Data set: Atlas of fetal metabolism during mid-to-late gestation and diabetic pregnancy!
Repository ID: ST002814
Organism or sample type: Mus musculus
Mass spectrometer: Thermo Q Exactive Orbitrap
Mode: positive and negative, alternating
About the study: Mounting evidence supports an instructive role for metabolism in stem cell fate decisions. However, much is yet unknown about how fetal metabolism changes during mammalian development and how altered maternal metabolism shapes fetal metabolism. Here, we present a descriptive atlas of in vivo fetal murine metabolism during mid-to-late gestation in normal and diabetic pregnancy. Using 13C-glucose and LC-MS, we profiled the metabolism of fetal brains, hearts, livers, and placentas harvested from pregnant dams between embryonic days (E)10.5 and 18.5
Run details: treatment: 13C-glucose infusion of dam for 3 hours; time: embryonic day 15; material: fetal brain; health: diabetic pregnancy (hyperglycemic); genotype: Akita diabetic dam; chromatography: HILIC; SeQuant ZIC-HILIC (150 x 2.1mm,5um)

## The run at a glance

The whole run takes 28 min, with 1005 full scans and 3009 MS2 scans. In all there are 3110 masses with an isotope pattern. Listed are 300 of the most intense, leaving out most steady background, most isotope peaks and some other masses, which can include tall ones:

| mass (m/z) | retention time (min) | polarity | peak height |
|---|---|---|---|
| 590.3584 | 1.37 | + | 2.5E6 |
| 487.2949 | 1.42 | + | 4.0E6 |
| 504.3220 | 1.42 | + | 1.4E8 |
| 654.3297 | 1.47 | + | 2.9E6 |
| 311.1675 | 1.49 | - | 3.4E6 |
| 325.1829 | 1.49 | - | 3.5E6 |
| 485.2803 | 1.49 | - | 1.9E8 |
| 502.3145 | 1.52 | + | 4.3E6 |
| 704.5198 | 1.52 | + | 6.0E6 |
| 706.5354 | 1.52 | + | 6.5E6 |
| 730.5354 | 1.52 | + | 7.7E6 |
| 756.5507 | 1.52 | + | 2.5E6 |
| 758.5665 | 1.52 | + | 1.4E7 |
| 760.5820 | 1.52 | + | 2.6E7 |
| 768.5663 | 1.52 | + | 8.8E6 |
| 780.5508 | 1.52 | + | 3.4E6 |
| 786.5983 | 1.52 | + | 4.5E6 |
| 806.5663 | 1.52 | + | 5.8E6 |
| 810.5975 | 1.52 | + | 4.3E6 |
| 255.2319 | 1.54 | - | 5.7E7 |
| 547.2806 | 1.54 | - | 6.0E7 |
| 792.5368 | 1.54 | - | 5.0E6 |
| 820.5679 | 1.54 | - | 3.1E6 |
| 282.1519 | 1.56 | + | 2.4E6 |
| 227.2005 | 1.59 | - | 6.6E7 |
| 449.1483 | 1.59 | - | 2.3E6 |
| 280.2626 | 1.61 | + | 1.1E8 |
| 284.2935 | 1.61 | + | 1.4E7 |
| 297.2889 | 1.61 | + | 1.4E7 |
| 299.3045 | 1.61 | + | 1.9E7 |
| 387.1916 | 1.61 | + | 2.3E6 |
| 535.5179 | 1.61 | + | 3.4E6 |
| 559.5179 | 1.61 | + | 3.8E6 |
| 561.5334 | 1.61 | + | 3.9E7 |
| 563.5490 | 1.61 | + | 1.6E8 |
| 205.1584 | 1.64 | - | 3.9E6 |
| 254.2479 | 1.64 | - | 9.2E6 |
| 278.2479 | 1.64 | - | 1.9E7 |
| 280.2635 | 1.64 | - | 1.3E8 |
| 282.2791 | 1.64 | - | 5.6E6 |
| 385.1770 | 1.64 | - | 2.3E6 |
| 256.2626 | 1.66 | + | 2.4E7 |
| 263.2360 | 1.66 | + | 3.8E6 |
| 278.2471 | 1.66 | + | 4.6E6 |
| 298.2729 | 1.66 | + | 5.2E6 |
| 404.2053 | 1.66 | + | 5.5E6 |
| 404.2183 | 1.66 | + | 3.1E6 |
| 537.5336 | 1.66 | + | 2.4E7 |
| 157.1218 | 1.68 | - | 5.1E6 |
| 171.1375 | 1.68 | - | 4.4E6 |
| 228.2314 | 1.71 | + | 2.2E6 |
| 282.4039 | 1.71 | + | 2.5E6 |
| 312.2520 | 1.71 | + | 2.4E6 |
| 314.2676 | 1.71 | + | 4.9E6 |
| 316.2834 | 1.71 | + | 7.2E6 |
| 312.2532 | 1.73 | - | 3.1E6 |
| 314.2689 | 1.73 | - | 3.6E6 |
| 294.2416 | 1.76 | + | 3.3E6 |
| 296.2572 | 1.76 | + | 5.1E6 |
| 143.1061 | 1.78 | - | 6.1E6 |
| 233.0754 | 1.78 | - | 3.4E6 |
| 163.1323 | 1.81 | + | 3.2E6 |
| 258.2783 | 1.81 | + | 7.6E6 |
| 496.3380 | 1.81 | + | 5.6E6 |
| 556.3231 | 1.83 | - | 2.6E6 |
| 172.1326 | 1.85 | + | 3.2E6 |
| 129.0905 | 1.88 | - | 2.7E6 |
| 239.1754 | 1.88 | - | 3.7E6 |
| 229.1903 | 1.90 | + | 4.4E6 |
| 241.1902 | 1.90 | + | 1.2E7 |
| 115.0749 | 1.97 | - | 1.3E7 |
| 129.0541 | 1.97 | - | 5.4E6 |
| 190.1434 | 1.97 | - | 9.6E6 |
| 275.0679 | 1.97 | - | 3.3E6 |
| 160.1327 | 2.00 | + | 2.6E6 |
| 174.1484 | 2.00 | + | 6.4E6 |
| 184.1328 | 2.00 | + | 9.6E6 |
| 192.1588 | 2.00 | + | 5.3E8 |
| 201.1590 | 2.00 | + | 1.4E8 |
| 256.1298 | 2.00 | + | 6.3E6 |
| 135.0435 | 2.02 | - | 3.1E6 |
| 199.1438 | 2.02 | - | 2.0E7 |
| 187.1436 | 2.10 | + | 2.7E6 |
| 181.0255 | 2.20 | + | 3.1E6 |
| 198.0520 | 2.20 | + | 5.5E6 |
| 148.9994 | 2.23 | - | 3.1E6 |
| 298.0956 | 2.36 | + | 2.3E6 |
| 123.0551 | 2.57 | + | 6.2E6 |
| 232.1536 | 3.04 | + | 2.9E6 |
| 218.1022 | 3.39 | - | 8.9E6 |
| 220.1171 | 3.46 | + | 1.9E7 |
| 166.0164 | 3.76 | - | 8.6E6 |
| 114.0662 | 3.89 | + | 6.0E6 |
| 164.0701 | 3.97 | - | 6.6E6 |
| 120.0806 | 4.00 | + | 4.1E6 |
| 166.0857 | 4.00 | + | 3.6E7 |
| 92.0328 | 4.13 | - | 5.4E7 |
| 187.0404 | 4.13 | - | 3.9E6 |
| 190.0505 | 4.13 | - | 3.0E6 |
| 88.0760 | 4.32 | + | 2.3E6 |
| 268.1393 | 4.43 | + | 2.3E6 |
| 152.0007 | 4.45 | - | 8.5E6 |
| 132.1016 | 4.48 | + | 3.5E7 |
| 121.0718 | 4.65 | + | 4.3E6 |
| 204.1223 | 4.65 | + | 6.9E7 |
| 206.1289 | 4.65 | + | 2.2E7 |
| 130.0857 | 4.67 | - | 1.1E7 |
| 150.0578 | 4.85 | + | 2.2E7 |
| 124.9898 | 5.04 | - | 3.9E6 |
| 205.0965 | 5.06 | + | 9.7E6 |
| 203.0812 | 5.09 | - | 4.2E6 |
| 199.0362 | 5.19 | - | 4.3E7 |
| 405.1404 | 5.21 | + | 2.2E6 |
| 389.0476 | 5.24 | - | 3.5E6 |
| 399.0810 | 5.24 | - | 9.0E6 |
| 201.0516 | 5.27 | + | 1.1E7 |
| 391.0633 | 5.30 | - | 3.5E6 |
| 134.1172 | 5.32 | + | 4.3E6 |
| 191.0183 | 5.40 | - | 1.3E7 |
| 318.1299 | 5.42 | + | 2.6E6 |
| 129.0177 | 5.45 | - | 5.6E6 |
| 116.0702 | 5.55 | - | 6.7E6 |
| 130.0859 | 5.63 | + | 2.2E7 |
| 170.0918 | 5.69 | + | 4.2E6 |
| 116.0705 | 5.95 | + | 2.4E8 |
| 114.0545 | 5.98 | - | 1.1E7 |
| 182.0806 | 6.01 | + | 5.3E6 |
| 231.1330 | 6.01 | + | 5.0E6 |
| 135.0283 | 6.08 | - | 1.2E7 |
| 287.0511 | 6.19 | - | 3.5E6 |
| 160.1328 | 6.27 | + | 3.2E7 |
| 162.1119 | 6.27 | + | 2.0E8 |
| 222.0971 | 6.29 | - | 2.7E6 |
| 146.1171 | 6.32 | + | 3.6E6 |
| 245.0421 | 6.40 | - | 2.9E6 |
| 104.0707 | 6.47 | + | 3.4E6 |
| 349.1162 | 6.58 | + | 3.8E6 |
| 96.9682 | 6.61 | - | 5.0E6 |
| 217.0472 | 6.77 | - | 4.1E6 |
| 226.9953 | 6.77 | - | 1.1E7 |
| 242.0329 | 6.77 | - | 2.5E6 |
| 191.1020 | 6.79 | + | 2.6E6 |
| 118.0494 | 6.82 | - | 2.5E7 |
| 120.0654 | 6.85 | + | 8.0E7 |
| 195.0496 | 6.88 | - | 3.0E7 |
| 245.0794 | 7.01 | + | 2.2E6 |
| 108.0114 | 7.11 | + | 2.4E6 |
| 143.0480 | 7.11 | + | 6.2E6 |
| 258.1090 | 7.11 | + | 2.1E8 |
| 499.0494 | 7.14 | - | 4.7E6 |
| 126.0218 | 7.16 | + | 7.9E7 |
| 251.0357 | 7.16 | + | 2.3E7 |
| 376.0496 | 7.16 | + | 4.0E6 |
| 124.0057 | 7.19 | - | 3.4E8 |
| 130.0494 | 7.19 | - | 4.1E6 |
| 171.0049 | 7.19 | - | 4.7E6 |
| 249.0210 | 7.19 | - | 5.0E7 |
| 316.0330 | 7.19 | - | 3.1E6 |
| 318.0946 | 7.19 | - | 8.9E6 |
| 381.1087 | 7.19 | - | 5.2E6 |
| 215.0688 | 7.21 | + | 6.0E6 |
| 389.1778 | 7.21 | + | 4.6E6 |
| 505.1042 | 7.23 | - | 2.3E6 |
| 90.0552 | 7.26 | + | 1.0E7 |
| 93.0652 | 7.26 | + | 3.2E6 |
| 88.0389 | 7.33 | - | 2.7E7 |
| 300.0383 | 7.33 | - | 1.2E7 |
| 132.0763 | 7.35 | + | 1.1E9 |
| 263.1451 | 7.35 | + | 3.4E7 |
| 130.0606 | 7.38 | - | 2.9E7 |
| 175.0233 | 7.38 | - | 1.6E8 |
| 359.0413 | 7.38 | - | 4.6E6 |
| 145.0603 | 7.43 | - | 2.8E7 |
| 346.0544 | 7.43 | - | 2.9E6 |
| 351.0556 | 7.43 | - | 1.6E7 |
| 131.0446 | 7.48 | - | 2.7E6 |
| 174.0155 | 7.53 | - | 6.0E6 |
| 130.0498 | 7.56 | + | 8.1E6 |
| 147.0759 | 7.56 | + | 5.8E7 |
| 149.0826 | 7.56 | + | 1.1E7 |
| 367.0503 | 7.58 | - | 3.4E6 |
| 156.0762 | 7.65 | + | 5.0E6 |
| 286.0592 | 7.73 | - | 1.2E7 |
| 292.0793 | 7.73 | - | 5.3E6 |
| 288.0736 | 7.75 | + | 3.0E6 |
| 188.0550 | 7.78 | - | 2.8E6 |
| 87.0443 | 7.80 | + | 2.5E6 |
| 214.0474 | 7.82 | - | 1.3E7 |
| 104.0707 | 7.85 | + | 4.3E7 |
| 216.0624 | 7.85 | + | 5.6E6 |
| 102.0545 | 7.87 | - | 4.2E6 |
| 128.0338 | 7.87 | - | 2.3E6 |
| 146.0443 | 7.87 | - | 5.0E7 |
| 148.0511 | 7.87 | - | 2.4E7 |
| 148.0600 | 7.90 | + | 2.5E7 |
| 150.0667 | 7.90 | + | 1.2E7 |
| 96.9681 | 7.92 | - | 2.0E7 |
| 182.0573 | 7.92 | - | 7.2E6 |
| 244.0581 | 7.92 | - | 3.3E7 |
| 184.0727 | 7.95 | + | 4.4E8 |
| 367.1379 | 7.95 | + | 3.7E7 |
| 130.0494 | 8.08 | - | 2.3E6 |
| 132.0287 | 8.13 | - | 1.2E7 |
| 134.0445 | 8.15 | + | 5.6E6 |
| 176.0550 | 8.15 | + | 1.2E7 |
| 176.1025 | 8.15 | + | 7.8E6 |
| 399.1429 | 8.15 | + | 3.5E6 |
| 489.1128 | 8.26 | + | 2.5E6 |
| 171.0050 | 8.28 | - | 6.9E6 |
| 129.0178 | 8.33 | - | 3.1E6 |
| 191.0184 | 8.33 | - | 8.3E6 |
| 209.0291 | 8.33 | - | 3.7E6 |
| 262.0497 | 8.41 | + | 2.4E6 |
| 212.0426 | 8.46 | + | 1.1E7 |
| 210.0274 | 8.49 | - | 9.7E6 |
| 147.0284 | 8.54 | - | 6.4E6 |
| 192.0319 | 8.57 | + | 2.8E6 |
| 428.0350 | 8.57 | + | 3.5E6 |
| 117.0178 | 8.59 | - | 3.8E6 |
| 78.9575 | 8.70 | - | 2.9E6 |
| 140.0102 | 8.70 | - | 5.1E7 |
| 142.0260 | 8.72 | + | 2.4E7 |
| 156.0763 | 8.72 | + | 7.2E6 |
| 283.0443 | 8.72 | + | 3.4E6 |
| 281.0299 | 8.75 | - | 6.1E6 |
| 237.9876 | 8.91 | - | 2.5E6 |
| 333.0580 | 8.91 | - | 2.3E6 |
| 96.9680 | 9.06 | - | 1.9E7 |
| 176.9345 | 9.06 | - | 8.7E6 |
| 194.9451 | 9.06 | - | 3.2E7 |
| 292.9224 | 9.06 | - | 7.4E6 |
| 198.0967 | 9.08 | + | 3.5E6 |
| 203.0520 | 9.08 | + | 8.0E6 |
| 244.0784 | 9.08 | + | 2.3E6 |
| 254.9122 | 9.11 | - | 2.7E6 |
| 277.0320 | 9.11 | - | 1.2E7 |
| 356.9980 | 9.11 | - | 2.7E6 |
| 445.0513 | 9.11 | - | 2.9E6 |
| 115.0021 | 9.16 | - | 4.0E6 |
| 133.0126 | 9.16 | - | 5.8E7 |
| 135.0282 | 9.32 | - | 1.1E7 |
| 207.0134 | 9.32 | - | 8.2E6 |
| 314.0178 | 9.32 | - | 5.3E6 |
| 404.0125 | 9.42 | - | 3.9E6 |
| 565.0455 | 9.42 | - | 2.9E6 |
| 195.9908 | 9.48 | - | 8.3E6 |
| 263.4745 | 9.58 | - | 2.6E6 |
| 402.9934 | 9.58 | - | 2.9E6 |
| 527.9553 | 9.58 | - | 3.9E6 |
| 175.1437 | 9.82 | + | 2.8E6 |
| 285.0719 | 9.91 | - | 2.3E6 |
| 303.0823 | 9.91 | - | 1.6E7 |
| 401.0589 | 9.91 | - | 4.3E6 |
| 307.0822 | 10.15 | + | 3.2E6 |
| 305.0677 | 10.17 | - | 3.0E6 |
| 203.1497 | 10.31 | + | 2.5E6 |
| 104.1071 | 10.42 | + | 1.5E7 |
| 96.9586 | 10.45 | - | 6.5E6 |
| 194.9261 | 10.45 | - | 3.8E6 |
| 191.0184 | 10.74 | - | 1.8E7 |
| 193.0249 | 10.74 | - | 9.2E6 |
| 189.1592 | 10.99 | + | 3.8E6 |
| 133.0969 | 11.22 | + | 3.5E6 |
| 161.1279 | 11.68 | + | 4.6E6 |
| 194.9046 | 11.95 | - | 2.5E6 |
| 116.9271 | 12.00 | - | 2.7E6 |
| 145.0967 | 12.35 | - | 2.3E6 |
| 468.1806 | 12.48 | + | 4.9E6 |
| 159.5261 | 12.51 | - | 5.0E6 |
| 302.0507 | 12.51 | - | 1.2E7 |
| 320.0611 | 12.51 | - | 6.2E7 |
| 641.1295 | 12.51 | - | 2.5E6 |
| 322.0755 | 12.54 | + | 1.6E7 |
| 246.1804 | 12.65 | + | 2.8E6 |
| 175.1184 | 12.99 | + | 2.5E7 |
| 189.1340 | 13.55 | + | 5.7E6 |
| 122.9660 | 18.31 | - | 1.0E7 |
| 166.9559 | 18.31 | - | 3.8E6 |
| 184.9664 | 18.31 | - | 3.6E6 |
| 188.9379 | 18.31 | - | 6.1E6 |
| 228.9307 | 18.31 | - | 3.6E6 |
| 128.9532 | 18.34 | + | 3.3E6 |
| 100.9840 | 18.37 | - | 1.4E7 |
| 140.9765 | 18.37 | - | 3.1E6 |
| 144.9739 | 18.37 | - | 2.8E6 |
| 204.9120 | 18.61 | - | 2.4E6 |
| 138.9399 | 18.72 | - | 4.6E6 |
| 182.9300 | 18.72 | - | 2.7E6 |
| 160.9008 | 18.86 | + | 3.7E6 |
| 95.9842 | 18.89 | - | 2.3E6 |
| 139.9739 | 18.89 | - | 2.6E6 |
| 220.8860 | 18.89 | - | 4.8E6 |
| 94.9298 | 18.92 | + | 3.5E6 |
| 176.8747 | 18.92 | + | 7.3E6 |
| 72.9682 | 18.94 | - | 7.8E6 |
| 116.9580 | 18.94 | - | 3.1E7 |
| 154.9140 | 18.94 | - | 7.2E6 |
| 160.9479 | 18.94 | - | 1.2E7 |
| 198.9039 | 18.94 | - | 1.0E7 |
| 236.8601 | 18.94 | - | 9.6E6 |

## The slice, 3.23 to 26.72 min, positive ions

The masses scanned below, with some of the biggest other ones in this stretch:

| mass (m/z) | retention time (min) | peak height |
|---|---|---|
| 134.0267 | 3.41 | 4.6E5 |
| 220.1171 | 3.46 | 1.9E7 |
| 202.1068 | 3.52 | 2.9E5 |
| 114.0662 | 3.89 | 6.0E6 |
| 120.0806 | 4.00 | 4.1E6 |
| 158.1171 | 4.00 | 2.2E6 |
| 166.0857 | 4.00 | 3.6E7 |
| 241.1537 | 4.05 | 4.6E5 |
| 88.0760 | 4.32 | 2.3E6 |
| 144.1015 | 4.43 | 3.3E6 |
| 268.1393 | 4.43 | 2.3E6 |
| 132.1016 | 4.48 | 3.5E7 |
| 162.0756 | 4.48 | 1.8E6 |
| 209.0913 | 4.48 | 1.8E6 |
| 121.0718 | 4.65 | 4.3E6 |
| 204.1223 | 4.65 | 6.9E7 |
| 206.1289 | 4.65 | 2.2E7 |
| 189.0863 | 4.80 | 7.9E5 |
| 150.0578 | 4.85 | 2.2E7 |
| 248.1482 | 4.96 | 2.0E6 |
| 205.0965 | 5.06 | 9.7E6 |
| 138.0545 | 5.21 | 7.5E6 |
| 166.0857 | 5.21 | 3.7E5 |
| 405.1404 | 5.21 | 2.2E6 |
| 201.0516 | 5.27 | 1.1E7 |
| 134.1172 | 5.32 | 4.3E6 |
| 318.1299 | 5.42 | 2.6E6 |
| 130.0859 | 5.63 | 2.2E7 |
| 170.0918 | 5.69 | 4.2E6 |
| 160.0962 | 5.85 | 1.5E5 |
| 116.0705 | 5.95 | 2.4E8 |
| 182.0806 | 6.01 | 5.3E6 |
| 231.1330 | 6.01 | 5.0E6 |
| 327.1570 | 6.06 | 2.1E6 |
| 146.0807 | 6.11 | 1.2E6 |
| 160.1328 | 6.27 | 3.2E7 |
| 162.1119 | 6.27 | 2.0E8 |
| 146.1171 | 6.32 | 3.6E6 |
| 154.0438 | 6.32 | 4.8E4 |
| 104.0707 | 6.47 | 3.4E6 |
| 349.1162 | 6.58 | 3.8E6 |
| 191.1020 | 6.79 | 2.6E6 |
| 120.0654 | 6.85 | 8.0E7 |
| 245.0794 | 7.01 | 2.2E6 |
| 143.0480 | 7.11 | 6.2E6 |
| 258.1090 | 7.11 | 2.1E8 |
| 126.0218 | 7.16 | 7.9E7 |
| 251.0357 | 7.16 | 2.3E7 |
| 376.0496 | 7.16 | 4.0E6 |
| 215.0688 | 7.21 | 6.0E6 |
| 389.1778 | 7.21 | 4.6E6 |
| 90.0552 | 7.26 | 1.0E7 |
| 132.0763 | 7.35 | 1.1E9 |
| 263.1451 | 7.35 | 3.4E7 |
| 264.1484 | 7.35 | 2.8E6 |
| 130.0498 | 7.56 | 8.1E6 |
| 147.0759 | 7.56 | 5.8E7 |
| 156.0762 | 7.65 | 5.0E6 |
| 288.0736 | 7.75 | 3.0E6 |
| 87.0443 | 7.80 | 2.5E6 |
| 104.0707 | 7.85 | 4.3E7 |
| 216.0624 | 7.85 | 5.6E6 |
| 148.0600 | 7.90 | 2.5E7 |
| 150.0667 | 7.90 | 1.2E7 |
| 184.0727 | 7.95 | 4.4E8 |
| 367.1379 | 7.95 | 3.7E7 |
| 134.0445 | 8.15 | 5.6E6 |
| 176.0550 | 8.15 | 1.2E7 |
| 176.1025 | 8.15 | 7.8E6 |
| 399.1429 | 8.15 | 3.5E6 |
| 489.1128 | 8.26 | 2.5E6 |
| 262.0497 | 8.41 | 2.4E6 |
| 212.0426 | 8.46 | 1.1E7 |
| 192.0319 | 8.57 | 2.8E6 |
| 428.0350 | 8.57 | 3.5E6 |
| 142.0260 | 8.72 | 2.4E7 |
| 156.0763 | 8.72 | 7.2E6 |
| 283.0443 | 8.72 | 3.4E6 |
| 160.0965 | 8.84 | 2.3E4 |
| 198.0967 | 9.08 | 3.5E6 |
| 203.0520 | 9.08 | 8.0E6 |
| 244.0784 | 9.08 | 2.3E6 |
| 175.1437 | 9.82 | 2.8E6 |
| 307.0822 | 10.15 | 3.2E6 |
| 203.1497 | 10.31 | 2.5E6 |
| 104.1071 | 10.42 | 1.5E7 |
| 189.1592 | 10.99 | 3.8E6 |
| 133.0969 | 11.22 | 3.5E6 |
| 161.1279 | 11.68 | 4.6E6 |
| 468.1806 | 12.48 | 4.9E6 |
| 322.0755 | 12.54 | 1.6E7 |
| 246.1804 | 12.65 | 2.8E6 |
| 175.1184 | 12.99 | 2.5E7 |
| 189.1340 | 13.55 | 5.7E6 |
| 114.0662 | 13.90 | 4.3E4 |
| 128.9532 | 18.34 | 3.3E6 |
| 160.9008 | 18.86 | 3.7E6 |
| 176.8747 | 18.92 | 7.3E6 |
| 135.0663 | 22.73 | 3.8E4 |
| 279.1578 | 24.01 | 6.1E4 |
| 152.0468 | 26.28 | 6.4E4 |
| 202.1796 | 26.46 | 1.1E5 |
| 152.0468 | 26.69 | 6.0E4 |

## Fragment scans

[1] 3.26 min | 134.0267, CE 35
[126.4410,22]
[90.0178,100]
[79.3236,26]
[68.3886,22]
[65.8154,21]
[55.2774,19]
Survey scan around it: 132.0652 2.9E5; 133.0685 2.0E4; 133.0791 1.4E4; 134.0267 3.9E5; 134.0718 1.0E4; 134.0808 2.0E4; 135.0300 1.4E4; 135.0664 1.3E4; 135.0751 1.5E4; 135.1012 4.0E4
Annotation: Tentative composition C4H8NO2S+. This scan alone may not settle the call. Some main peaks are unassigned, so the spectrum may be mixed.

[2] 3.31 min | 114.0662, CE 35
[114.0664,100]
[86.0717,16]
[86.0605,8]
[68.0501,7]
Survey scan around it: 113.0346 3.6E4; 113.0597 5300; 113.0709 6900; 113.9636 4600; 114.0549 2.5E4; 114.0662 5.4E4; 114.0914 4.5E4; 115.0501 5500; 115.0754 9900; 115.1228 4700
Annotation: Ion formula C4H8N3O+; adduct and structure open. The spectrum may be mixed.
Peak formulas, by exact mass: 86.0717 = C3H8N3+ (CO lost) | 114.0664 = precursor

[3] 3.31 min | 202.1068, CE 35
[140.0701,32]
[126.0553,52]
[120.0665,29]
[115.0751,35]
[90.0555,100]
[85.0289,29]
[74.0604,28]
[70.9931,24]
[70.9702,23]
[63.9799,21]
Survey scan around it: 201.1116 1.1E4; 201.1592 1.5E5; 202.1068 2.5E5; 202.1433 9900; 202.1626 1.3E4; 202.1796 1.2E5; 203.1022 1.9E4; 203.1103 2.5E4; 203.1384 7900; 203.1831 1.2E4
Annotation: Tentative composition C9H16NO4+. Class: Carboxylic acids and derivatives.
Candidates for C9H15NO4 [M+H]+, with the chance of each: 2-(cyclobutanecarbonylamino)-3-hydroxybutanoic acid, CC(O)C(NC(=O)C1CCC1)C(=O)O 0.24 | 3-hydroxy-2-(pent-4-enoylamino)butanoic acid, C=CCCC(=O)NC(C(=O)O)C(C)O 0.08 | 3-hydroxy-2-(3-methylbut-2-enoylamino)butanoic acid, CC(C)=CC(=O)NC(C(=O)O)C(C)O 0.07 | other 0.61
Peak formulas, by exact mass: 74.0604 = C3H8NO+ (C6H8O3 lost) | 85.0289 = C4H5O2+ (C5H11NO2 lost) | 90.0555 = C3H8NO2+ (C6H8O2 lost) | 115.0751 = C6H11O2+ (C3H5NO2 lost) | 126.0553 = C6H8NO2+ (C3H8O2 lost) | 140.0701 = C7H10NO2+ (C2H6O2 lost)

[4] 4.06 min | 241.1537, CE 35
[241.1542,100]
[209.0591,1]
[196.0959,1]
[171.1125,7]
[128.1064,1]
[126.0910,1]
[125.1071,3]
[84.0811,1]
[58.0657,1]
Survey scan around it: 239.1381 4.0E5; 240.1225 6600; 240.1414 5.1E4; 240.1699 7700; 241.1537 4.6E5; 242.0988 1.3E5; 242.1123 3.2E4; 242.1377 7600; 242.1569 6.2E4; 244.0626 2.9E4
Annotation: Tentative composition C12H21N2O3+.
Peak formulas, by exact mass: 58.0657 = C3H8N+ (C9H13NO3 lost) | 84.0811 = C5H10N+ (C7H11NO3 lost) | 125.1071 = C7H13N2+ (C5H8O3 lost) | 126.0910 = C7H12NO+ (C5H9NO2 lost) | 128.1064 = C7H14NO+ (C5H7NO2 lost) | 171.1125 = C8H15N2O2+ (C4H6O lost) | 196.0959 = C10H14NO3+ (C2H7N lost) | 241.1542 = precursor

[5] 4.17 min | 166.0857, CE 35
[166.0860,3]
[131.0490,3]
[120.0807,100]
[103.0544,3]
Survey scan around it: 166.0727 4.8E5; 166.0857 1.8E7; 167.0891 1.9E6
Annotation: C9H11NO2, seen as [M+H]+. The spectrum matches Phenylalanine, NC(Cc1ccccc1)C(=O)O (MSI level 2).
Peak formulas, by exact mass: 103.0544 = C8H7+ (CH5NO2 lost) | 120.0807 = C8H10N+ (CH2O2 lost) | 131.0490 = C9H7O+ (H2O + NH3 lost) | 166.0860 = precursor

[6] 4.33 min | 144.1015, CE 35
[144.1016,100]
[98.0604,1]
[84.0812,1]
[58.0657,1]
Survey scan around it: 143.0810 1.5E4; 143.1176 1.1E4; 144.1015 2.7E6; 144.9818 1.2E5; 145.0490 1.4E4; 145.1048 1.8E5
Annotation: Ion formula C7H14NO2+; adduct and structure open.
Peak formulas, by exact mass: 58.0657 = C3H8N+ (C4H6O2 lost) | 84.0812 = C5H10N+ (C2H4O2 lost) | 98.0604 = C5H8NO+ (C2H6O lost) | 144.1016 = precursor

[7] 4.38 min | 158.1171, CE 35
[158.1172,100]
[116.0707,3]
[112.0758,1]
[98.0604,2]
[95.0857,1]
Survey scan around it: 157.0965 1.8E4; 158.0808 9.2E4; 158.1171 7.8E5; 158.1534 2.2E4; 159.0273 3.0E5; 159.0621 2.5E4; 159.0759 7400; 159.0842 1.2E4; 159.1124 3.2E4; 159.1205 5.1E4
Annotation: C8H16NO2+; most likely C8H15NO2 as [M+H]+. No structure assigned.
Peak formulas, by exact mass: 95.0857 = C7H11+ (CH5NO2 lost) | 98.0604 = C5H8NO+ (C3H8O lost) | 112.0758 = C6H10NO+ (C2H6O lost) | 116.0707 = C5H10NO2+ (C3H6 lost) | 158.1172 = precursor

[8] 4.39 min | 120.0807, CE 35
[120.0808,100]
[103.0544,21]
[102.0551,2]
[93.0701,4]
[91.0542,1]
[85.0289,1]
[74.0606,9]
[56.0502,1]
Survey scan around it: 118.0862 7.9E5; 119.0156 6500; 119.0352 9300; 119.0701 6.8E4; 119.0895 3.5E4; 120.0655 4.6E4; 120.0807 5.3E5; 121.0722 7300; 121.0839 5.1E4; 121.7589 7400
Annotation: This mass peaks at the same time as that of scan 5, which has this ion among its fragments, so it may be a piece formed before the scan. From this scan alone: Ion formula C8H10N+; adduct and structure open.
Peak formulas, by exact mass: 56.0502 = C3H6N+ (C5H4 lost) | 91.0542 = C7H7+ (CH3N lost) | 93.0701 = C7H9+ (HCN lost) | 103.0544 = C8H7+ (NH3 lost) | 120.0808 = precursor

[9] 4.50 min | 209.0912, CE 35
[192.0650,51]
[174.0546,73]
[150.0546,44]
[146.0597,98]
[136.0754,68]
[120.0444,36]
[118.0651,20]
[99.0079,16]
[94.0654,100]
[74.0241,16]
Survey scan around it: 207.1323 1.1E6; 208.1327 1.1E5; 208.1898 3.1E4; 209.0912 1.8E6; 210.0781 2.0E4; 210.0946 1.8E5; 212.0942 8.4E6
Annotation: Kynurenine, C10H12N2O3, [M+H]+, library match (level 2). SMILES Nc1ccccc1C(=O)CC(N)C(=O)O. Class: Organic oxygen compounds / Organooxygen compounds.
Peak formulas, by exact mass: 74.0241 = C2H4NO2+ (C8H9NO lost) | 94.0654 = C6H8N+ (piece *c1ccccc1N) | 99.0079 = C4H3O3+ (C6H10N2 lost) | 118.0651 = C8H8N+ (C2H5NO3 lost) | 120.0444 = C7H6NO+ (piece *C(=O)c1ccccc1N) | 136.0754 = C8H10NO+ (piece *CC(=O)c1ccccc1N) | 146.0597 = C9H8NO+ (CH5NO2 lost) | 150.0546 = C8H8NO2+ (C2H5NO lost) | 174.0546 = C10H8NO2+ (H2O + NH3 lost) | 192.0650 = C10H10NO3+ (NH3 lost)

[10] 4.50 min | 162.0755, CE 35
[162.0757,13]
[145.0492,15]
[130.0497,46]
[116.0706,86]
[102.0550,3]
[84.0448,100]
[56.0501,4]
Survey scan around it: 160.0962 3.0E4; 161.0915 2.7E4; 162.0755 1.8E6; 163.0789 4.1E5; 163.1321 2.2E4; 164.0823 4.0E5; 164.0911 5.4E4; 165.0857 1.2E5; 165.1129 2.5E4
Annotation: Neutral formula C6H11NO4 ([M+H]+); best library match Glutamic acid gamma methyl ester, SMILES COC(=O)CCC(N)C(=O)O.
Peak formulas, by exact mass: 56.0501 = C3H6N+ (C3H6O4 lost) | 84.0448 = C4H6NO+ (C2H6O3 lost) | 102.0550 = C4H8NO2+ (piece *CCC(N)C(=O)O) | 116.0706 = C5H10NO2+ (CH2O2 lost) | 130.0497 = C5H8NO3+ (CH4O lost) | 145.0492 = C6H9O4+ (NH3 lost) | 162.0757 = precursor

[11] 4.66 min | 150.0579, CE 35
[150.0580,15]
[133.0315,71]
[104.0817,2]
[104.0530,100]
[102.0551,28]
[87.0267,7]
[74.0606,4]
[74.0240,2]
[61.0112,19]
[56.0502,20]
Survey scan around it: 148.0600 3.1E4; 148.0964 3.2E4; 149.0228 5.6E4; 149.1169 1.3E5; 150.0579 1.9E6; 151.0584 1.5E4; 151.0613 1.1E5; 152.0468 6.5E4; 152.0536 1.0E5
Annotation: [M+H]+, C5H11NO2S, CSCCC(N)C(=O)O, Methionine [level 2]. (Organic acids and derivatives / Carboxylic acids and derivatives).
Peak formulas, by exact mass: 56.0502 = C3H6N+ (C2H6O2S lost) | 61.0112 = C2H5S+ (C3H7NO2 lost) | 74.0240 = C2H4NO2+ (C3H8S lost) | 74.0606 = C3H8NO+ (C2H4OS lost) | 87.0267 = C4H7S+ (CH5NO2 lost) | 102.0551 = C4H8NO2+ (CH4S lost) | 104.0530 = C4H10NS+ (CH2O2 lost) | 133.0315 = C5H9O2S+ (NH3 lost) | 150.0580 = precursor

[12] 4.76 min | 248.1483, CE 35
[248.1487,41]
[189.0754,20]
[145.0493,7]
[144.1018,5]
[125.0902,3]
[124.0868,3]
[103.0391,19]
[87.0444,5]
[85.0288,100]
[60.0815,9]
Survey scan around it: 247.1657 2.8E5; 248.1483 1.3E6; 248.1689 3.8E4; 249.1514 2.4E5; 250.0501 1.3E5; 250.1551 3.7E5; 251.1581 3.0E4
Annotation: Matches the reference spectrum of CAR 4:0;O: C11H21NO5, ion [M+H]+. Belongs to acylcarnitine.
Peak formulas, by exact mass: 60.0815 = C3H10N+ (C8H12O5 lost) | 85.0288 = C4H5O2+ (C7H17NO3 lost) | 103.0391 = C4H7O3+ (C7H15NO2 lost) | 144.1018 = C7H14NO2+ (C4H8O3 lost) | 189.0754 = C8H13O5+ (C3H9N lost) | 248.1487 = precursor

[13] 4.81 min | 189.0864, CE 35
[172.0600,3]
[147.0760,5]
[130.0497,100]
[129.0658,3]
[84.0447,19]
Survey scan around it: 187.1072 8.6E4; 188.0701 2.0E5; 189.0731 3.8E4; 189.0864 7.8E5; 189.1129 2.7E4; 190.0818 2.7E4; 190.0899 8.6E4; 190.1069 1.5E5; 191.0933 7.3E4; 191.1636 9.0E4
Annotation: [M+H]+, C7H12N2O4, CC(=O)NC(CCC(N)=O)C(=O)O, Aceglutamide [level 2].
Peak formulas, by exact mass: 84.0447 = C4H6NO+ (C3H7NO3 lost) | 129.0658 = C5H9N2O2+ (C2H4O2 lost) | 130.0497 = C5H8NO3+ (C2H5NO lost) | 147.0760 = C5H11N2O3+ (C2H2O lost) | 172.0600 = C7H10NO4+ (NH3 lost)

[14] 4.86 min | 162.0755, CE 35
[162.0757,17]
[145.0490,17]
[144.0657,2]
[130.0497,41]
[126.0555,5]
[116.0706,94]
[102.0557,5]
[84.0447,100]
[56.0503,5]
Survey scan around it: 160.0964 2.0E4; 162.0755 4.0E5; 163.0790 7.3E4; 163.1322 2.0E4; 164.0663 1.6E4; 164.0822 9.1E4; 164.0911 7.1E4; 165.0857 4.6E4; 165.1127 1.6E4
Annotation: [M+H]+ of Glutamic acid gamma methyl ester (C6H11NO4); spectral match. COC(=O)CCC(N)C(=O)O.
Peak formulas, by exact mass: 56.0503 = C3H6N+ (C3H6O4 lost) | 84.0447 = C4H6NO+ (C2H6O3 lost) | 102.0557 = C4H8NO2+ (piece *CCC(N)C(=O)O) | 116.0706 = C5H10NO2+ (CH2O2 lost) | 130.0497 = C5H8NO3+ (CH4O lost) | 144.0657 = C6H10NO3+ (H2O lost) | 145.0490 = C6H9O4+ (NH3 lost) | 162.0757 = precursor

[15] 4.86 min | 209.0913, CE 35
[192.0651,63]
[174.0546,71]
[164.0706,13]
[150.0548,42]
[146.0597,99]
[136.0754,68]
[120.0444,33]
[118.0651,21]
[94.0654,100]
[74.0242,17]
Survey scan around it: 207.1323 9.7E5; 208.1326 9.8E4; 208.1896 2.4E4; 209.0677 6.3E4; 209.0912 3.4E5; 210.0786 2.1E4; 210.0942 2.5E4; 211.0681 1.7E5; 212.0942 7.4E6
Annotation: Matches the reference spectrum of Kynurenine. Formula C10H12N2O3, ion [M+H]+, structure Nc1ccccc1C(=O)CC(N)C(=O)O. Isomers are not excluded.
Peak formulas, by exact mass: 74.0242 = C2H4NO2+ (C8H9NO lost) | 94.0654 = C6H8N+ (piece *c1ccccc1N) | 118.0651 = C8H8N+ (C2H5NO3 lost) | 120.0444 = C7H6NO+ (piece *C(=O)c1ccccc1N) | 136.0754 = C8H10NO+ (piece *CC(=O)c1ccccc1N) | 146.0597 = C9H8NO+ (CH5NO2 lost) | 150.0548 = C8H8NO2+ (C2H5NO lost) | 164.0706 = C9H10NO2+ (CH3NO lost) | 174.0546 = C10H8NO2+ (H2O + NH3 lost) | 192.0651 = C10H10NO3+ (NH3 lost)

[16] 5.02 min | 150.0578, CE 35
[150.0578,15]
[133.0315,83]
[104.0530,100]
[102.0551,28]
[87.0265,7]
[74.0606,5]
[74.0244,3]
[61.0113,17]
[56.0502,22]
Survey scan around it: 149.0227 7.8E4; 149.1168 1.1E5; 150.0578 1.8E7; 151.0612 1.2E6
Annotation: Putatively Methionine (C5H11NO2S, [M+H]+): CSCCC(N)C(=O)O Stereochemistry is not determined.
Peak formulas, by exact mass: 56.0502 = C3H6N+ (C2H6O2S lost) | 61.0113 = C2H5S+ (C3H7NO2 lost) | 74.0244 = C2H4NO2+ (C3H8S lost) | 74.0606 = C3H8NO+ (C2H4OS lost) | 87.0265 = C4H7S+ (CH5NO2 lost) | 102.0551 = C4H8NO2+ (CH4S lost) | 104.0530 = C4H10NS+ (CH2O2 lost) | 133.0315 = C5H9O2S+ (NH3 lost) | 150.0578 = precursor

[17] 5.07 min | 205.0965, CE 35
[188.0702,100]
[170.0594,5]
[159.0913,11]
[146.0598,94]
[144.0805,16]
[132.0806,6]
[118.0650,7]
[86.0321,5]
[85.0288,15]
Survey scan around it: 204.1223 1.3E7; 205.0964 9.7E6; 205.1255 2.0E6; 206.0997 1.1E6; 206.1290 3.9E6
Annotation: Level 2: Tryptophan | C11H12N2O2 | [M+H]+ | OC(=O)C(N)Cc1c[nH]c2ccccc12 Ambiguous: O=C(O)CNCc1c[nH]c2ccccc12 fits too. Class: Organoheterocyclic compounds > Indoles and derivatives.
Peak formulas, by exact mass: 118.0650 = C8H8N+ (C3H5NO2 lost) | 132.0806 = C9H10N+ (C2H3NO2 lost) | 144.0805 = C10H10N+ (CH3NO2 lost) | 146.0598 = C9H8NO+ (C2H5NO lost) | 159.0913 = C10H11N2+ (CH2O2 lost) | 170.0594 = C11H8NO+ (H2O + NH3 lost) | 188.0702 = C11H10NO2+ (NH3 lost)

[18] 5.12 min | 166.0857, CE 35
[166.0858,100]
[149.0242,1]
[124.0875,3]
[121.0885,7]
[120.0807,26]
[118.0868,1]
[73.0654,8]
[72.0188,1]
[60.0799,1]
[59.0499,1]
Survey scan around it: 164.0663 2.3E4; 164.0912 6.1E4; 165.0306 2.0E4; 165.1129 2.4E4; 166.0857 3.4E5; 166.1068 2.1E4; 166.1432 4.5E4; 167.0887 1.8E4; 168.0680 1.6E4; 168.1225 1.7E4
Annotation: C9H12NO2+; most likely C9H11NO2 as [M+H]+. No structure assigned.
Candidates for C9H11NO2 [M+H]+, with the chance of each: 2-(4-aminophenyl)propanoic acid, CC(C(=O)O)c1ccc(N)cc1 0.24 | Phenylalanine, NC(Cc1ccccc1)C(=O)O 0.11 | 2-methyl-2-pyridin-3-ylpropanoic acid, CC(C)(C(=O)O)c1cccnc1 0.04 | other 0.61
Peak formulas, by exact mass: 73.0654 = C4H9O+ (C5H3NO lost) | 120.0807 = C8H10N+ (CH2O2 lost) | 121.0885 = C8H11N+• | 166.0858 = precursor

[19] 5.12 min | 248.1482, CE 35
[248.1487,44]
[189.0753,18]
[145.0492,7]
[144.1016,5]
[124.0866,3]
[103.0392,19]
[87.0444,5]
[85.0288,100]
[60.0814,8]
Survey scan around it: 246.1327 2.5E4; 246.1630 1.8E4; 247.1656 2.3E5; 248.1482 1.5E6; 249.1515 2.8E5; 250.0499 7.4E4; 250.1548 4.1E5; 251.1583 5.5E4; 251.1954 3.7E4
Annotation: Lipid CAR 4:0;O (C11H21NO5, [M+H]+), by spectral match.
Peak formulas, by exact mass: 60.0814 = C3H10N+ (C8H12O5 lost) | 85.0288 = C4H5O2+ (C7H17NO3 lost) | 103.0392 = C4H7O3+ (C7H15NO2 lost) | 144.1016 = C7H14NO2+ (C4H8O3 lost) | 189.0753 = C8H13O5+ (C3H9N lost) | 248.1487 = precursor

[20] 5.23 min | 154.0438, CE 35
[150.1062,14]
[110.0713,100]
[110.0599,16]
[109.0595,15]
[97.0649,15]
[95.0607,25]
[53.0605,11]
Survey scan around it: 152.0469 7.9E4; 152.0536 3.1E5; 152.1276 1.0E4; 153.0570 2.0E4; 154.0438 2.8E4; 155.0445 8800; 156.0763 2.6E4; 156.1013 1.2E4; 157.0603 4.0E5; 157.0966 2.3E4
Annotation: By mass alone: 95.0607 C5H7N2+.

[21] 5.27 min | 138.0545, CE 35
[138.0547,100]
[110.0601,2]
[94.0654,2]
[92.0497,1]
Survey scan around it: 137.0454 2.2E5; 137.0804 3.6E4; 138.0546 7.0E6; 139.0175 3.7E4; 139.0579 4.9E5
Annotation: Ion formula C7H8NO2+; adduct and structure open. Class: Pyridines and derivatives.
Peak formulas, by exact mass: 92.0497 = C6H6N+ (CH2O2 lost) | 94.0654 = C6H8N+ (CO2 lost) | 110.0601 = C6H8NO+ (CO lost) | 138.0547 = precursor

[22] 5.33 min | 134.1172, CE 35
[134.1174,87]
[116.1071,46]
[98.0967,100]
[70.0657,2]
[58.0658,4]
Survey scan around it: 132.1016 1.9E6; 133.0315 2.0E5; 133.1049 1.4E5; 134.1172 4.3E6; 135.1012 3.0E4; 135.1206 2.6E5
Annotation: Putatively Diisopropanolamine (C6H15NO2, [M+H]+): CC(O)CNCC(C)O.
Peak formulas, by exact mass: 58.0658 = C3H8N+ (C3H8O2 lost) | 70.0657 = C4H8N+ | 98.0967 = C6H12N+ (2 H2O lost) | 116.1071 = C6H14NO+ (H2O lost) | 134.1174 = precursor

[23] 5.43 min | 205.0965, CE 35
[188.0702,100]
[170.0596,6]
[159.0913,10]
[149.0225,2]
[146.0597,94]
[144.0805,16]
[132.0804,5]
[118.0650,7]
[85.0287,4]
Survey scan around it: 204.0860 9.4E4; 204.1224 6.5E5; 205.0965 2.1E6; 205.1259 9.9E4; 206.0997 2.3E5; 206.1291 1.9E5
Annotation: Tryptophan, C11H12N2O2, [M+H]+, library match (level 2). SMILES NC(Cc1c[nH]c2ccccc12)C(=O)O Alternative with the same formula: O=C(O)CNCc1c[nH]c2ccccc12. Class: Indoles and derivatives.
Peak formulas, by exact mass: 118.0650 = C8H8N+ (C3H5NO2 lost) | 132.0804 = C9H10N+ (C2H3NO2 lost) | 144.0805 = C10H10N+ (CH3NO2 lost) | 146.0597 = C9H8NO+ (C2H5NO lost) | 159.0913 = C10H11N2+ (CH2O2 lost) | 170.0596 = C11H8NO+ (H2O + NH3 lost) | 188.0702 = C11H10NO2+ (NH3 lost)

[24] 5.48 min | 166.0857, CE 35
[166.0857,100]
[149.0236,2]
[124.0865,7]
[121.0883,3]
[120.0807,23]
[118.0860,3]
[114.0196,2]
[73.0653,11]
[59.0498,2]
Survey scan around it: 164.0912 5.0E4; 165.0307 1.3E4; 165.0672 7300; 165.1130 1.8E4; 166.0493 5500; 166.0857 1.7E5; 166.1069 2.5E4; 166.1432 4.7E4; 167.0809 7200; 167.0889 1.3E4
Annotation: C9H12NO2+; most likely C9H11NO2 as [M+H]+. No structure assigned.
Candidates for C9H11NO2 [M+H]+, with the chance of each: Phenylalanine, NC(Cc1ccccc1)C(=O)O 0.12 | phenyl-Alanine, CC(Nc1ccccc1)C(=O)O 0.06 | other 0.82
Peak formulas, by exact mass: 59.0498 = C3H7O+ (C6H5NO lost) | 73.0653 = C4H9O+ (C5H3NO lost) | 120.0807 = C8H10N+ (CH2O2 lost) | 121.0883 = C8H11N+• | 166.0857 = precursor

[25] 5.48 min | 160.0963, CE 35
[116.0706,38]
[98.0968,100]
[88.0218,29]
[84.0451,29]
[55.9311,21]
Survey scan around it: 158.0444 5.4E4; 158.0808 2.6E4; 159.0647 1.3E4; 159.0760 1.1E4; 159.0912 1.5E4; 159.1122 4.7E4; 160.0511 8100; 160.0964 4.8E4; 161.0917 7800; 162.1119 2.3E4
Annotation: Ion formula C7H14NO3+; adduct and structure open.
Peak formulas, by exact mass: 84.0451 = C4H6NO+ (C3H8O2 lost) | 98.0968 = C6H12N+ (CH2O3 lost) | 116.0706 = C5H10NO2+ (C2H4O lost)

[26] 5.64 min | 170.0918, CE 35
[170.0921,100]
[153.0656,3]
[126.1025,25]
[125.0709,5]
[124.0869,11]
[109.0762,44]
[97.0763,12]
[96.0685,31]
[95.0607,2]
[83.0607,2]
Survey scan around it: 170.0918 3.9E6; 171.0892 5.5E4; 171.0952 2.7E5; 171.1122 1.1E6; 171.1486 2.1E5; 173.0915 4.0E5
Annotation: C7H11N3O2, seen as [M+H]+. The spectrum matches 3-methylhistidine, OC(=O)C(N)Cc1cncn1C (MSI level 2). Ambiguous: 1-Methyl-L-histidine (Cn1cnc(CC(N)C(=O)O)c1) fits too. Belongs to Organic acids and derivatives / Carboxylic acids and derivatives.
Peak formulas, by exact mass: 83.0607 = C4H7N2+ (C3H5NO2 lost) | 95.0607 = C5H7N2+ (C2H5NO2 lost) | 97.0763 = C5H9N2+ (C2H3NO2 lost) | 109.0762 = C6H9N2+ (CH3NO2 lost) | 124.0869 = C6H10N3+ (CH2O2 lost) | 125.0709 = C6H9N2O+ (CH3NO lost) | 126.1025 = C6H12N3+ (CO2 lost) | 153.0656 = C7H9N2O2+ (NH3 lost) | 170.0921 = precursor

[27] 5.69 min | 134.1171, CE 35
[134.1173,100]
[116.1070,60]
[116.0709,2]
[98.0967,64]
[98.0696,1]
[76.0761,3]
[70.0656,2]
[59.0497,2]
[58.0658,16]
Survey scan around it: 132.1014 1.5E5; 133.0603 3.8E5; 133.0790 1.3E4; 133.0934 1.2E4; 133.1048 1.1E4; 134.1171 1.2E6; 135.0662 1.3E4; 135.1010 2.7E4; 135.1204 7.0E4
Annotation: Diisopropanolamine, C6H15NO2, [M+H]+, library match (level 2). SMILES OC(C)CNCC(C)O.
Peak formulas, by exact mass: 58.0658 = C3H8N+ (C3H8O2 lost) | 59.0497 = C3H7O+ (C3H9NO lost) | 70.0656 = C4H8N+ | 98.0967 = C6H12N+ (2 H2O lost) | 116.1070 = C6H14NO+ (H2O lost) | 134.1173 = precursor

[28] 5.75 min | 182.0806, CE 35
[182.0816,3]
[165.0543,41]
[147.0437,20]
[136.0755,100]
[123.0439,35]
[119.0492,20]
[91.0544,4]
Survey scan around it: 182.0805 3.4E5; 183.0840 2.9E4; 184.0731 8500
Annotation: Tyrosine, C9H11NO3, [M+H]+, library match (level 2). SMILES C(c1ccc(O)cc1)C(N)C(=O)O.
Peak formulas, by exact mass: 91.0544 = C7H7+ (C2H5NO3 lost) | 119.0492 = C8H7O+ (CH5NO2 lost) | 123.0439 = C7H7O2+ (C2H5NO lost) | 136.0755 = C8H10NO+ (CH2O2 lost) | 147.0437 = C9H7O2+ (H2O + NH3 lost) | 165.0543 = C9H9O3+ (NH3 lost) | 182.0816 = precursor

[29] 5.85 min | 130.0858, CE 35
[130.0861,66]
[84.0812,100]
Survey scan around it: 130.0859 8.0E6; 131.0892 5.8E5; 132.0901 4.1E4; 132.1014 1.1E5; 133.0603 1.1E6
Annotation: C6H12NO2+; most likely C6H11NO2 as [M+H]+. No structure assigned. Class: Carboxylic acids and derivatives.
Peak formulas, by exact mass: 84.0812 = C5H10N+ (CH2O2 lost) | 130.0861 = precursor

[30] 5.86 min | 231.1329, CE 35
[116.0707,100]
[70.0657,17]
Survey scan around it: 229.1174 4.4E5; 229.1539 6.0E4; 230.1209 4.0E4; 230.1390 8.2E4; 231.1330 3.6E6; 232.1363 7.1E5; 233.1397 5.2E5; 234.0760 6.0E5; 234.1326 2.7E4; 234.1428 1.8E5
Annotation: Ion formula C10H19N2O4+; adduct and structure open. Class: Carboxylic acids and derivatives.
Peak formulas, by exact mass: 70.0657 = C4H8N+ (C6H11NO4 lost) | 116.0707 = C5H10NO2+ (C5H9NO2 lost)

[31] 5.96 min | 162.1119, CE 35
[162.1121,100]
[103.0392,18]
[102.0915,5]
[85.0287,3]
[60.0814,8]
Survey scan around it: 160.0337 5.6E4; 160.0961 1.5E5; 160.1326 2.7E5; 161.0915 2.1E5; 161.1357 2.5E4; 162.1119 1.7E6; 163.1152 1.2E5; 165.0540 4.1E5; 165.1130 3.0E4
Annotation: Ion formula C7H16NO3+; adduct and structure open.
Peak formulas, by exact mass: 60.0814 = C3H10N+ (C4H6O3 lost) | 85.0287 = C4H5O2+ | 102.0915 = C5H12NO+ (C2H4O2 lost) | 103.0392 = C4H7O3+ (C3H9N lost) | 162.1121 = precursor

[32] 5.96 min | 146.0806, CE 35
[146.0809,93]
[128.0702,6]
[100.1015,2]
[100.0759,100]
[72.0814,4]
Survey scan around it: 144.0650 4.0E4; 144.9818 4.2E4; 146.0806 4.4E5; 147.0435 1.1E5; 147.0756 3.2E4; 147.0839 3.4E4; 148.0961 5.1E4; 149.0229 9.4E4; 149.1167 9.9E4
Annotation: C6H12NO3+; most likely C6H11NO3 as [M+H]+. No structure assigned. Class: Carboxylic acids and derivatives.
Candidates for C6H11NO3 [M+H]+, with the chance of each: CN1CC(O)CC1C(=O)O 0.30 | O=C(O)C1CCC(O)CN1 0.09 | other 0.61
Peak formulas, by exact mass: 72.0814 = C4H10N+ (C2H2O3 lost) | 100.0759 = C5H10NO+ (CH2O2 lost) | 128.0702 = C6H10NO2+ (H2O lost) | 146.0809 = precursor

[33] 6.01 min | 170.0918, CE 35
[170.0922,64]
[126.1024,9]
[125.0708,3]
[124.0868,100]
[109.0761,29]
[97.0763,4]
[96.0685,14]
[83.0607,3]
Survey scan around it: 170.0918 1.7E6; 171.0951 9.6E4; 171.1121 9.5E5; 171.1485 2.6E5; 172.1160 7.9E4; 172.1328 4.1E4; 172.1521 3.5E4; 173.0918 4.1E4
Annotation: [M+H]+, C7H11N3O2, Cn1cncc1CC(N)C(=O)O, 3-methylhistidine [level 2] Ambiguous: N-Methylhistidine (CNC(Cc1cnc[nH]1)C(=O)O) fits too. Belongs to Carboxylic acids and derivatives.
Peak formulas, by exact mass: 83.0607 = C4H7N2+ (C3H5NO2 lost) | 97.0763 = C5H9N2+ (C2H3NO2 lost) | 109.0761 = C6H9N2+ (CH3NO2 lost) | 124.0868 = C6H10N3+ (CH2O2 lost) | 126.1024 = C6H12N3+ (CO2 lost) | 170.0922 = precursor

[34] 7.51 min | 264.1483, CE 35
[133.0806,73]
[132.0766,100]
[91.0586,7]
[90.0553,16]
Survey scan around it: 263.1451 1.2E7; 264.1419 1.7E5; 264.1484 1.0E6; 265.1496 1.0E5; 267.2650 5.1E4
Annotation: Ion formula C8H19N6O4+; adduct and structure open. The selected precursor is its M+1 isotope peak.

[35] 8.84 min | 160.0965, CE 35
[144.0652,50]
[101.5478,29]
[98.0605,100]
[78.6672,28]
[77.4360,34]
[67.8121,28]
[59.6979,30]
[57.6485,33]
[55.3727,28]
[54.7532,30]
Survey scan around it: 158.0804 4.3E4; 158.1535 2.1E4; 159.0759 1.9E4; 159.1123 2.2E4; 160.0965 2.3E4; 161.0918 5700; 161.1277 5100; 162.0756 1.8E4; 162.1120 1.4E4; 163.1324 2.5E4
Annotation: C7H14NO3+; most likely C7H13NO3 as [M+H]+. No structure assigned. Some main peaks are unassigned, so the spectrum may be mixed.

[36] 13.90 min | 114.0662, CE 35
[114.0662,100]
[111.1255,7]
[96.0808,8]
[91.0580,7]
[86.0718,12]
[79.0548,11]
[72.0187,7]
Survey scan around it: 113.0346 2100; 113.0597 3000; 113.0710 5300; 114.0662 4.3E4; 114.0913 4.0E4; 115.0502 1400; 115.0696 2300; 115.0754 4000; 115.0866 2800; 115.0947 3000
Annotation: Ion formula C4H8N3O+; adduct and structure open. This scan alone may not settle the call. The spectrum may be mixed.

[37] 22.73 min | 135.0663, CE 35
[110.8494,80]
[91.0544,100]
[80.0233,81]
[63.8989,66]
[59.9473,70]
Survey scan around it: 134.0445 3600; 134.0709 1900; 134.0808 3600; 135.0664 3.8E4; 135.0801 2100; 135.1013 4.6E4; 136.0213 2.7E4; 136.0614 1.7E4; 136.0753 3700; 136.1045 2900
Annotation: Tentative composition C6H7N4+. Some main peaks are unassigned, so the spectrum may be mixed. The spectrum may be mixed.

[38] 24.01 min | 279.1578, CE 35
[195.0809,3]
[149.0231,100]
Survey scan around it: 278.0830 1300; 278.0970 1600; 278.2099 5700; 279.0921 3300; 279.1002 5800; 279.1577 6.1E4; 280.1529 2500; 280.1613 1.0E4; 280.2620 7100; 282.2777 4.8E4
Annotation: Ion formula C16H23O4+; adduct and structure open. Class: Benzene and substituted derivatives.
Peak formulas, by exact mass: 149.0231 = C8H5O3+ (C8H18O lost)

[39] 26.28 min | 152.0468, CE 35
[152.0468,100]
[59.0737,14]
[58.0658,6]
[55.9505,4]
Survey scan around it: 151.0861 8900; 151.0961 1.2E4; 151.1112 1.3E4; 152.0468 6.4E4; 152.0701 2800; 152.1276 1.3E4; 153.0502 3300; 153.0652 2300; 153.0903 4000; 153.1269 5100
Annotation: Ion formula C6H11KNO+; adduct and structure open. Another ion of the same compound would help confirm this.
Peak formulas, by exact mass: 58.0658 = C3H8N+ (C3H3KO lost) | 152.0468 = precursor

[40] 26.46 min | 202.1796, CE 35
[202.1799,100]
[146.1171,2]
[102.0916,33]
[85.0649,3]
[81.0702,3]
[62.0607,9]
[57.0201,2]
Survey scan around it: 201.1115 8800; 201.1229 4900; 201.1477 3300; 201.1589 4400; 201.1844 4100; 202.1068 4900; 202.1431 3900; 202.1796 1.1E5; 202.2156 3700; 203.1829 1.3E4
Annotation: Putatively 4-Hydroxy-1-(2-hydroxyethyl)-2,2,6,6-tetramethylpiperidine (C11H23NO2, [M+H]+): CC1(C)CC(O)CC(C)(C)N1CCO.
Peak formulas, by exact mass: 62.0607 = C2H8NO+ (C9H16O lost) | 81.0702 = C6H9+ | 85.0649 = C5H9O+ (C6H15NO lost) | 102.0916 = C5H12NO+ (C6H12O lost) | 146.1171 = C7H16NO2+ (C4H8 lost) | 202.1799 = precursor

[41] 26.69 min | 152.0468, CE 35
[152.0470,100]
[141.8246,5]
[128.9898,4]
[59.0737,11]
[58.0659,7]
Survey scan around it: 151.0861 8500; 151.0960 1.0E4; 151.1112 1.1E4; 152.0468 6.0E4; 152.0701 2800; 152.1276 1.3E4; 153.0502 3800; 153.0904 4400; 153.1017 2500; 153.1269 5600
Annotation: Ion formula C6H11KNO+; adduct and structure open. Another ion of the same compound would help confirm this.
Peak formulas, by exact mass: 58.0659 = C3H8N+ (C3H3KO lost) | 152.0470 = precursor

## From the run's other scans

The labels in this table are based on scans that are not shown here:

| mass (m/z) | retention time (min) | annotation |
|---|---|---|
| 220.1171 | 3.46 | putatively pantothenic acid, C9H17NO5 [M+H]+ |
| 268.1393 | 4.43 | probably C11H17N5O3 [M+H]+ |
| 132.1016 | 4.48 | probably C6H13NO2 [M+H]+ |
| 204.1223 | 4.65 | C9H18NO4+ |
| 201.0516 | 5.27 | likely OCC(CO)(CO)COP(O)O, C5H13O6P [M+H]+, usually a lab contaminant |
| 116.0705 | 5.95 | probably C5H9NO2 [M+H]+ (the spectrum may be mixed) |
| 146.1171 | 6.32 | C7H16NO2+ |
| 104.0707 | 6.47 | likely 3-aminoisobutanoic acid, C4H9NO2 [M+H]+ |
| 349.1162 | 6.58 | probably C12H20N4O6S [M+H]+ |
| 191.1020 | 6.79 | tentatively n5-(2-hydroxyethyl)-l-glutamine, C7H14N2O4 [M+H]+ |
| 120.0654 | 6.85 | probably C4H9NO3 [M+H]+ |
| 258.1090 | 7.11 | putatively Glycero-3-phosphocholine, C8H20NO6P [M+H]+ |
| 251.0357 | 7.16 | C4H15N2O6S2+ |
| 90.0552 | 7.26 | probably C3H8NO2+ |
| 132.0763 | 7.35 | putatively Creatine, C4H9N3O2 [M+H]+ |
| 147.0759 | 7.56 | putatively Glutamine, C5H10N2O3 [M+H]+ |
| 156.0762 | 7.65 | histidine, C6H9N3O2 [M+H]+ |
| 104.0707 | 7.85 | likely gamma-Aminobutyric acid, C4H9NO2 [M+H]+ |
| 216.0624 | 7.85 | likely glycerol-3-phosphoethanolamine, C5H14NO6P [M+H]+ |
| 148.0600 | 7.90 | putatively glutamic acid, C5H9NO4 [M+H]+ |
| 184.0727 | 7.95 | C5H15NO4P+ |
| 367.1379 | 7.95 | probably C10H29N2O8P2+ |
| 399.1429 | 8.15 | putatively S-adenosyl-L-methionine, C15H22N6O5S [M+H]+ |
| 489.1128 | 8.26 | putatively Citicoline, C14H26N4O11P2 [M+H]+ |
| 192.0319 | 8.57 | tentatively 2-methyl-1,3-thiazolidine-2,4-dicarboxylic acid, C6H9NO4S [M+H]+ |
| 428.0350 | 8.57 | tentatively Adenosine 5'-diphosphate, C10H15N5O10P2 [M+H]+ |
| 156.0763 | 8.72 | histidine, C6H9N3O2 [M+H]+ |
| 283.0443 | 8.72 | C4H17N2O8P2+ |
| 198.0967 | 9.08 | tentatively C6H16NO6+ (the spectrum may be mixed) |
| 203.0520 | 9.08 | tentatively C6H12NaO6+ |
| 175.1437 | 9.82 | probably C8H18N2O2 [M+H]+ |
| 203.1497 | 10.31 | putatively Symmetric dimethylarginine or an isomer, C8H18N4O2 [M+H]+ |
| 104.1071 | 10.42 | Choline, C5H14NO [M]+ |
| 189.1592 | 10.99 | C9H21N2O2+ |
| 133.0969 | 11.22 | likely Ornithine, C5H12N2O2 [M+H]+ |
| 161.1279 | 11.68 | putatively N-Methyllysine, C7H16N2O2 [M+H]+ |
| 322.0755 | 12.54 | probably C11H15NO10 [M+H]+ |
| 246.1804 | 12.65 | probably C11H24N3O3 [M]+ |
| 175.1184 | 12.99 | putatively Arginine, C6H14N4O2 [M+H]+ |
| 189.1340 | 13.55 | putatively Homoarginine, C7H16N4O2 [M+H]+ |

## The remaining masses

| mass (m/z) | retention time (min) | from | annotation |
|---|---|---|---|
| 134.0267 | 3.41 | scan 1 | tentatively C4H8NO2S+ (the spectrum may be mixed) |
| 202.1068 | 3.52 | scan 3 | tentatively C9H16NO4+ |
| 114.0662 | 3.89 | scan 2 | C4H8N3O+ (the spectrum may be mixed) |
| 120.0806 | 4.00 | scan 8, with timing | C8H10N+, probably an in-source fragment of the molecule that gives 166.0857 (putatively Phenylalanine) |
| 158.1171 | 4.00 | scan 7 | probably C8H15NO2 [M+H]+ |
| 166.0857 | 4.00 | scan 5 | putatively Phenylalanine, C9H11NO2 [M+H]+ |
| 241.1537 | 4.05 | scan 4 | tentatively C12H21N2O3+ |
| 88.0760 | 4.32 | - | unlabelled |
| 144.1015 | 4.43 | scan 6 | C7H14NO2+ |
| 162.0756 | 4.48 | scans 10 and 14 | putatively Glutamic acid gamma methyl ester, C6H11NO4 [M+H]+ |
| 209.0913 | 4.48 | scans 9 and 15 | putatively Kynurenine, C10H12N2O3 [M+H]+ |
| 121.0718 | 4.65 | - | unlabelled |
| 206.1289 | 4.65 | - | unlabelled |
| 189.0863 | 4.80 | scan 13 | putatively Aceglutamide, C7H12N2O4 [M+H]+ |
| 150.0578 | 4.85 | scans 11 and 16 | putatively Methionine, C5H11NO2S [M+H]+ |
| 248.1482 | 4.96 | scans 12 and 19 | putatively CAR 4:0;O, C11H21NO5 [M+H]+ |
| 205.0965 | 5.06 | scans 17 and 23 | putatively Tryptophan or an isomer, C11H12N2O2 [M+H]+ |
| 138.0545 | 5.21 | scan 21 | C7H8NO2+ |
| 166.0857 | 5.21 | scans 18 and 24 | probably C9H11NO2 [M+H]+ |
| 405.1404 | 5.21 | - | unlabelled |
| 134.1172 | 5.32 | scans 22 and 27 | putatively Diisopropanolamine, C6H15NO2 [M+H]+, usually a lab contaminant |
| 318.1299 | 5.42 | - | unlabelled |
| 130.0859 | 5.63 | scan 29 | probably C6H11NO2 [M+H]+ |
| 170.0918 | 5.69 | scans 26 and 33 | putatively 3-methylhistidine or an isomer, C7H11N3O2 [M+H]+ |
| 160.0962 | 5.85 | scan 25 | C7H14NO3+ |
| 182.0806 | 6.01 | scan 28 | putatively Tyrosine, C9H11NO3 [M+H]+ |
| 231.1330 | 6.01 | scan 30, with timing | probably [2M+H]+ of the molecule that gives 116.0705 (C5H9NO2) |
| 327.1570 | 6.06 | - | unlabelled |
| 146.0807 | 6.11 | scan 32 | probably C6H11NO3 [M+H]+ |
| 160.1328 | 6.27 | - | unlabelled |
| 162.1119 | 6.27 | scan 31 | C7H16NO3+ |
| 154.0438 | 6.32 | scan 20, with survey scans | probably an isotope peak of 152.0469 |
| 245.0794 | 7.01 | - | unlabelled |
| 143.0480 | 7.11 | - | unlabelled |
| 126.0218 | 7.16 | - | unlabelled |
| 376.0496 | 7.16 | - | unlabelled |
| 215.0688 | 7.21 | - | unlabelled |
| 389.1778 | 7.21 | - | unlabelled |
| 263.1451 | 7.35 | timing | probably [2M+H]+ of the molecule that gives 132.0763 (putatively Creatine) |
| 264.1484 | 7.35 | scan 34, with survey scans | probably an isotope peak of 263.1451 |
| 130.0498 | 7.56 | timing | probably [M+H-NH3]+ of the molecule that gives 147.0759 (putatively Glutamine) |
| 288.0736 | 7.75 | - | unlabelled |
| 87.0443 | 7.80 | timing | probably [M+H-NH3]+ of the molecule that gives 104.0707 (likely gamma-Aminobutyric acid) |
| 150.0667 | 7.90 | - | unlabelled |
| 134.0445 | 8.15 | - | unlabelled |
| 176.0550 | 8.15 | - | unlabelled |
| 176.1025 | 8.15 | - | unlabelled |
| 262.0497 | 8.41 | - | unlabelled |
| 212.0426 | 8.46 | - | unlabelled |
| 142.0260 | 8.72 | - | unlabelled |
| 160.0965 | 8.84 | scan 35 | probably C7H13NO3 [M+H]+ (the spectrum may be mixed) |
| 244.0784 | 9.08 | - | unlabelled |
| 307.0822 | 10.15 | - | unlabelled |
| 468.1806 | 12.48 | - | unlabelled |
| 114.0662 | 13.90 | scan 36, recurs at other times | probably C4H8N3O+ (the spectrum may be mixed) (perhaps background, or a peak's tail) |
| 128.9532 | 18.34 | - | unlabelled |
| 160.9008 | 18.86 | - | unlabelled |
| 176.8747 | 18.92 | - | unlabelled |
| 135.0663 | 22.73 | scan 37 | tentatively C6H7N4+ (the spectrum may be mixed) |
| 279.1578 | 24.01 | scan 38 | C16H23O4+ |
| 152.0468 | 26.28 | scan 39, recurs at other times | probably C6H11KNO+ (perhaps background, or a peak's tail) |
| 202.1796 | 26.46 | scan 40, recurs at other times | putatively 4-Hydroxy-1-(2-hydroxyethyl)-2,2,6,6-tetramethylpiperidine, C11H23NO2 [M+H]+, usually a lab contaminant (perhaps background, or a peak's tail) |
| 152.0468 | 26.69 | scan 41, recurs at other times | probably C6H11KNO+ (perhaps background, or a peak's tail) |

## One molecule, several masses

- At 4.00 min, 2 masses probably come from one molecule, putatively Phenylalanine (C9H11NO2): 166.0857 [M+H]+ and 120.0806 fragment.
- At 5.95 min, 2 masses probably come from one molecule, C5H9NO2: 116.0705 [M+H]+ and 231.1330 [2M+H]+.
- At 7.35 min, 2 masses probably come from one molecule, putatively Creatine (C4H9N3O2): 132.0763 [M+H]+ and 263.1451 [2M+H]+.
- At 7.56 min, 2 masses probably come from one molecule, putatively Glutamine (C5H10N2O3): 147.0759 [M+H]+ and 130.0498 [M+H-NH3]+.
- At 7.85 min, 2 masses probably come from one molecule, likely gamma-Aminobutyric acid (C4H9NO2): 104.0707 [M+H]+ and 87.0443 [M+H-NH3]+.